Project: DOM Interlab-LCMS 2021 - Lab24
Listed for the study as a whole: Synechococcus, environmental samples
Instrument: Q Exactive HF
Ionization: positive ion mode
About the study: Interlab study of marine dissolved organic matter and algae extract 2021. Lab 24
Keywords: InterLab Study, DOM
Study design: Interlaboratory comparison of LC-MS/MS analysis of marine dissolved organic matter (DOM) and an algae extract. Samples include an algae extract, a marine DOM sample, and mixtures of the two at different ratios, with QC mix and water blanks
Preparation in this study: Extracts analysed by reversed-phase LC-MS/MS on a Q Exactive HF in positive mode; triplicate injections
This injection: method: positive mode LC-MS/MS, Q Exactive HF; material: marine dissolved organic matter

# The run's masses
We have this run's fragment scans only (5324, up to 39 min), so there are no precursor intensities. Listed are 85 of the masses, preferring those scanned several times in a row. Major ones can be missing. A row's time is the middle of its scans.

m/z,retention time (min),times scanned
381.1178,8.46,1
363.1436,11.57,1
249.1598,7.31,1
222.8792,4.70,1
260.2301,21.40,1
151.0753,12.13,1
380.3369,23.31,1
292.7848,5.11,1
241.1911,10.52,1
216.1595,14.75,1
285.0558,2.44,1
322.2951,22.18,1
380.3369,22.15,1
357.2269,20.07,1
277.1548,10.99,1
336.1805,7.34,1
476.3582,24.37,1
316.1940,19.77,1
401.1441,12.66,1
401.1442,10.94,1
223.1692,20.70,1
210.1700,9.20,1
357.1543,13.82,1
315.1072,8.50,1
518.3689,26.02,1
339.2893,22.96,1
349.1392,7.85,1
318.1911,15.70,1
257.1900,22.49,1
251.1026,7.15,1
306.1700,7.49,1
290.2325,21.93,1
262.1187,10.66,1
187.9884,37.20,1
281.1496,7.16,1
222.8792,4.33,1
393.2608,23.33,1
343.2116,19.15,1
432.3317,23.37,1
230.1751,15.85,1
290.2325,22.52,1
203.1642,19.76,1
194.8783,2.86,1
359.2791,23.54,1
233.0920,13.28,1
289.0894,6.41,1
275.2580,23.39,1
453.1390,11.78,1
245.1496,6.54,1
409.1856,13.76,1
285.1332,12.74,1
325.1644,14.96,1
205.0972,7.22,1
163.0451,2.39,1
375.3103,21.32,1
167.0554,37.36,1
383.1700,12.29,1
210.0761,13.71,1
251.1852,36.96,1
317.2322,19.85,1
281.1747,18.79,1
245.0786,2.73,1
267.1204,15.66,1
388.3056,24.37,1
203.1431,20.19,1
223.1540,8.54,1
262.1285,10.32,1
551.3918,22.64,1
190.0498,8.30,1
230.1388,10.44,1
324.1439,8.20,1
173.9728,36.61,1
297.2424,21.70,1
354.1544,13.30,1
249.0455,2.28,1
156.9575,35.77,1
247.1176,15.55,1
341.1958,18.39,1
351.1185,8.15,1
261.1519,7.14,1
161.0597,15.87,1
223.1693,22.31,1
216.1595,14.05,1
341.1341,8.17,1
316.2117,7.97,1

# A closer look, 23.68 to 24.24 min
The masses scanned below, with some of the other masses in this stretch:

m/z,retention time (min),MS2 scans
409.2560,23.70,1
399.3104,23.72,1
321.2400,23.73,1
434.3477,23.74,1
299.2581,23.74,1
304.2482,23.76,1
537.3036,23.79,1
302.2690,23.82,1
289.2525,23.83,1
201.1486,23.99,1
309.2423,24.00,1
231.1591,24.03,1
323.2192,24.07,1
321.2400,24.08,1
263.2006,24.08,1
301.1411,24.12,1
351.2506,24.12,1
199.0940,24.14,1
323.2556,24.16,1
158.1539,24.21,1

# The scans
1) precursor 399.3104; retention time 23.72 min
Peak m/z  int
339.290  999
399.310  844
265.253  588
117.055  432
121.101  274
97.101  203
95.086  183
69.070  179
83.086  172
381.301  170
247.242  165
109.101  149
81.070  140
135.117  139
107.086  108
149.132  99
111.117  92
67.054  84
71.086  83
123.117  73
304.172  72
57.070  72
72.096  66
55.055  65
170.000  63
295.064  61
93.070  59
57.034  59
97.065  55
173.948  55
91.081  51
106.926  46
Tentative composition C23H43O5+.
Peak assignments: 399.310 C23H43O5+ (precursor); 381.301 C23H41O4+ loss of H2O; 339.290 C21H39O3+ loss of C2H4O2; 265.253 C18H33O+; 247.242 C18H31+; 149.132 C11H17+; 135.117 C10H15+; 123.117 C9H15+; 121.101 C9H13+; 117.055 C5H9O3+; 111.117 C8H15+; 109.101 C8H13+; 107.086 C8H11+; 97.101 C7H13+; 97.065 C6H9O+; 95.086 C7H11+; 93.070 C7H9+; 83.086 C6H11+; 81.070 C6H9+; 71.086 C5H11+; 69.070 C5H9+; 67.054 C5H7+; 57.070 C4H9+; 57.034 C3H5O+; 55.055 C4H7+

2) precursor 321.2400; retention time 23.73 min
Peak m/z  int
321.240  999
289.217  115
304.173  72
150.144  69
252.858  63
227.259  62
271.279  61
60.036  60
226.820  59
The ion is C18H34NaO3+. This ion alone may not settle the call.

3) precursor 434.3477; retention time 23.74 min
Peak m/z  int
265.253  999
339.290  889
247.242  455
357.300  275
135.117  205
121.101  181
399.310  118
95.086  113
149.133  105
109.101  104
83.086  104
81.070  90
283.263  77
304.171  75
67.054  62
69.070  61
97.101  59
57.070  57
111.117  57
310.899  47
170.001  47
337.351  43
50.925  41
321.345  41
C23H48NO6+; most likely C23H44O6 as [M+NH4]+. No structure assigned.
Peak assignments: 399.310 C23H43O5+ loss of H2O + NH3; 357.300 C21H41O4+ loss of C2H7NO2; 339.290 C21H39O3+; 283.263 C18H35O2+; 149.133 C11H17+; 135.117 C10H15+; 121.101 C9H13+; 111.117 C8H15+; 109.101 C8H13+; 97.101 C7H13+; 95.086 C7H11+; 83.086 C6H11+; 81.070 C6H9+; 69.070 C5H9+; 67.054 C5H7+; 57.070 C4H9+

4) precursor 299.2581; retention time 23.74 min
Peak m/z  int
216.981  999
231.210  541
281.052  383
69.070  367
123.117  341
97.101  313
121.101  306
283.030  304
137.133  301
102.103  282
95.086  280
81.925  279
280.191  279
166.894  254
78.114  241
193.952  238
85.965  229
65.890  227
The ion is C18H35O3+. This scan alone may not settle the call.

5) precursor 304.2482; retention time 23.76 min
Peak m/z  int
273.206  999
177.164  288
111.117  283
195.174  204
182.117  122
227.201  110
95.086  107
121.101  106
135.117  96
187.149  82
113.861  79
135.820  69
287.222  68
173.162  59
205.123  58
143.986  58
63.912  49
C16H34NO4+; most likely C16H30O4 as [M+NH4]+. No structure assigned.
Peak assignments: 287.222 C16H31O4+ loss of NH3; 273.206 C15H29O4+ loss of CH5N; 227.201 C14H27O2+ loss of C2H7NO2; 195.174 C13H23O+; 187.149 C14H19+; 177.164 C13H21+; 135.117 C10H15+; 121.101 C9H13+; 111.117 C8H15+; 95.086 C7H11+

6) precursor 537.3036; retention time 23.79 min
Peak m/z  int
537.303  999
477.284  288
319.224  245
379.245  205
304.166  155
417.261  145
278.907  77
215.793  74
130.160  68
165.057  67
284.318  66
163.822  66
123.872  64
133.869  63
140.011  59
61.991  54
Tentative composition C27H46NaO9+. This spectrum alone may not be enough to confirm it.
Peak assignments: 537.303 C27H46NaO9+ (precursor); 477.284 C25H42NaO7+ loss of C2H4O2; 417.261 C23H38NaO5+; 379.245 C20H36NaO5+; 319.224 C18H32NaO3+; 304.166 C16H25NaO4+•; 140.011 C6H4O4+•

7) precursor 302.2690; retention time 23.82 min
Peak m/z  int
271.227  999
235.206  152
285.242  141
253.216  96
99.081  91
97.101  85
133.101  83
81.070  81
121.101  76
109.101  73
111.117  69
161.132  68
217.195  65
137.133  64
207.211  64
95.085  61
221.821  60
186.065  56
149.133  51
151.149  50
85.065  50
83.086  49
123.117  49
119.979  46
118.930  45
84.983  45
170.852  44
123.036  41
The ion is C17H36NO3+.
Peak assignments: 285.242 C17H33O3+ loss of NH3; 271.227 C16H31O3+ loss of CH5N; 253.216 C16H29O2+; 235.206 C16H27O+; 217.195 C16H25+; 207.211 C15H27+; 161.132 C12H17+; 151.149 C11H19+; 149.133 C11H17+; 137.133 C10H17+; 133.101 C10H13+; 123.117 C9H15+; 121.101 C9H13+; 111.117 C8H15+; 109.101 C8H13+; 99.081 C6H11O+; 97.101 C7H13+; 95.085 C7H11+; 85.065 C5H9O+; 83.086 C6H11+; 81.070 C6H9+

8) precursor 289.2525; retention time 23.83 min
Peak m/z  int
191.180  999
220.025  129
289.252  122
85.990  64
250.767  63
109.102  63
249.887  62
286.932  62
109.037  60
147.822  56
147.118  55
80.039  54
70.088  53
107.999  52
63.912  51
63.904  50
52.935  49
Tentative composition C20H33O+.
Peak assignments: 289.252 C20H33O+ (precursor); 191.180 C14H23+ loss of C6H10O; 147.118 C11H15+; 109.102 C8H13+

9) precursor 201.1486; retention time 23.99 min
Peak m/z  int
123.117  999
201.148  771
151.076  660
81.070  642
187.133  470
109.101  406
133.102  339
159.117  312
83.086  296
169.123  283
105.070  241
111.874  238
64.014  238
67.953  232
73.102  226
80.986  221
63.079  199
Tentative composition C11H21O3+.
Peak assignments: 201.148 C11H21O3+ (precursor); 187.133 C10H19O3+ loss of CH2; 169.123 C10H17O2+ loss of CH4O; 133.102 C10H13+; 123.117 C9H15+ loss of C2H6O3; 109.101 C8H13+ loss of C3H8O3; 105.070 C8H9+; 83.086 C6H11+; 81.070 C6H9+; 73.102 C5H13+

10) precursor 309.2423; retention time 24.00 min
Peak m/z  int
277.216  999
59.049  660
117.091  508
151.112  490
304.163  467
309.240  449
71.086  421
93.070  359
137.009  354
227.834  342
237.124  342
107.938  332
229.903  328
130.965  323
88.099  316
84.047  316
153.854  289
Tentative composition C19H33O3+.
Peak assignments: 309.240 C19H33O3+ (precursor); 277.216 C18H29O2+ loss of CH4O; 151.112 C10H15O+; 117.091 C6H13O2+; 93.070 C7H9+; 71.086 C5H11+; 59.049 C3H7O+

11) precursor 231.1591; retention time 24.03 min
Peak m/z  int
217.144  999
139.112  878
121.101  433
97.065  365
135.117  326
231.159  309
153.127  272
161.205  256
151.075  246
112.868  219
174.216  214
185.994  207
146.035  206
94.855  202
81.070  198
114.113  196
C12H23O4+; most likely C12H22O4 as [M+H]+. No structure assigned.
Structure candidates for C12H22O4 [M+H]+, most likely first: Dodecanedioic acid, O=C(O)CCCCCCCCCCC(=O)O, p=0.13; 11-methoxy-11-oxoundecanoic acid, COC(=O)CCCCCCCCCC(=O)O, p=0.06; none of these, p=0.81
Peak assignments: 231.159 C12H23O4+ (precursor); 217.144 C11H21O4+ loss of CH2; 153.127 C10H17O+ loss of C2H6O3; 151.075 C9H11O2+; 139.112 C9H15O+ loss of C3H8O3; 135.117 C10H15+; 121.101 C9H13+; 97.065 C6H9O+; 81.070 C6H9+

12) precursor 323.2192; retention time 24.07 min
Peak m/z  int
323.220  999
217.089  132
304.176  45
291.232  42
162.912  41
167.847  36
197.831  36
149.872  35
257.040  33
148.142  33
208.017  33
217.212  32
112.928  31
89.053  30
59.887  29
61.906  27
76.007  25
Tentative composition C17H32NaO4+. This ion alone may not settle the call.

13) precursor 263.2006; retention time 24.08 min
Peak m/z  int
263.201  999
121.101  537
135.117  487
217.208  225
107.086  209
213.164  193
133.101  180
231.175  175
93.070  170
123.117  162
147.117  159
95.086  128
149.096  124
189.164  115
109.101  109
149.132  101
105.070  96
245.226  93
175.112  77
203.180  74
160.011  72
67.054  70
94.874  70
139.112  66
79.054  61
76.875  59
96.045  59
The ion is C17H27O2+.
Peak assignments: 263.201 C17H27O2+ (precursor); 231.175 C16H23O+ loss of CH4O; 213.164 C16H21+; 203.180 C15H23+ loss of C2H4O2; 189.164 C14H21+ loss of C3H6O2; 175.112 C12H15O+ loss of C5H12O; 149.132 C11H17+; 149.096 C10H13O+; 147.117 C11H15+; 139.112 C9H15O+; 135.117 C10H15+; 133.101 C10H13+; 123.117 C9H15+; 121.101 C9H13+; 109.101 C8H13+; 107.086 C8H11+; 105.070 C8H9+; 95.086 C7H11+; 93.070 C7H9+; 79.054 C6H7+; 67.054 C5H7+

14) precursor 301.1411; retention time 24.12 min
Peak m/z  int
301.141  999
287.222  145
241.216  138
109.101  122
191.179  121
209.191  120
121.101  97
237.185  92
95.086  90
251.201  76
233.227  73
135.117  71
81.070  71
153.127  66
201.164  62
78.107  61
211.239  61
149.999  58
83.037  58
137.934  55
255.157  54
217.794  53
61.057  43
The ion is C16H22NaO4+. This ion alone may not settle the call.

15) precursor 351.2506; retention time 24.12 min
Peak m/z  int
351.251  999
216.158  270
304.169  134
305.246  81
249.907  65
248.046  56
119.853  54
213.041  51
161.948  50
Tentative composition C19H36NaO4+. This scan alone may not settle the call.

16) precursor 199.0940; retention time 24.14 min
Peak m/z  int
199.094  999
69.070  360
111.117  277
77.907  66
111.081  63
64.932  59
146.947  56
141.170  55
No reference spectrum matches. Candidate ion formulas, none certain: C8H16NaO4+ 0.09. Low-mass fragments fit 69.070 C5H9+.

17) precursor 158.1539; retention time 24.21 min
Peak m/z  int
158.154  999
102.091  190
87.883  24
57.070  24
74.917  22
C9H20NO+; most likely C9H19NO as [M+H]+. No structure assigned.
Structure candidates for C9H19NO [M+H]+, most likely first: N,N-dibutylformamide, CCCCN(C=O)CCCC, p=0.18; N-tert-butyl-2,2-dimethylpropanamide, CC(C)(C)NC(=O)C(C)(C)C, p=0.05; N-butyl-N-(2-methylpropyl)formamide, CCCCN(C=O)CC(C)C, p=0.03; none of these, p=0.74
Peak assignments: 158.154 C9H20NO+ (precursor); 102.091 C5H12NO+ loss of C4H8; 57.070 C4H9+

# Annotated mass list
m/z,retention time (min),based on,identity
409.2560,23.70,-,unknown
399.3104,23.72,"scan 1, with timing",probably [M+H-H2O]+ of the molecule that gives 434.3477 (C23H44O6)
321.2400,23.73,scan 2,probably C18H34NaO3+
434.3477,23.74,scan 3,probably C23H44O6 [M+NH4]+
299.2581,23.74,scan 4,probably C18H35O3+
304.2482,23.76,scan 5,probably C16H30O4 [M+NH4]+
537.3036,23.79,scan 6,tentatively C27H46NaO9+
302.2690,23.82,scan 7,C17H36NO3+
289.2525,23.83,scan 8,tentatively C20H33O+
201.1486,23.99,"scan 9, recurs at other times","tentatively C11H21O3+ (perhaps background, or a peak's tail)"
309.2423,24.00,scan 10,tentatively C19H33O3+
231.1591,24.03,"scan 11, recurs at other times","probably C12H22O4 [M+H]+ (perhaps background, or a peak's tail)"
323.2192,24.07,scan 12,tentatively C17H32NaO4+
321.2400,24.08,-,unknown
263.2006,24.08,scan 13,C17H27O2+
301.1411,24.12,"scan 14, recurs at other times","probably C16H22NaO4+ (perhaps background, or a peak's tail)"
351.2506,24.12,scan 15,tentatively C19H36NaO4+
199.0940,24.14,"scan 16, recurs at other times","unknown (perhaps background, or a peak's tail)"
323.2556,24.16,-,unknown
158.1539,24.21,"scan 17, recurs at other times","probably C9H19NO [M+H]+ (perhaps background, or a peak's tail)"

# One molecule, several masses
- At 23.74 min, 2 masses probably come from one molecule, C23H44O6: 434.3477 [M+NH4]+ and 399.3104 [M+H-H2O]+.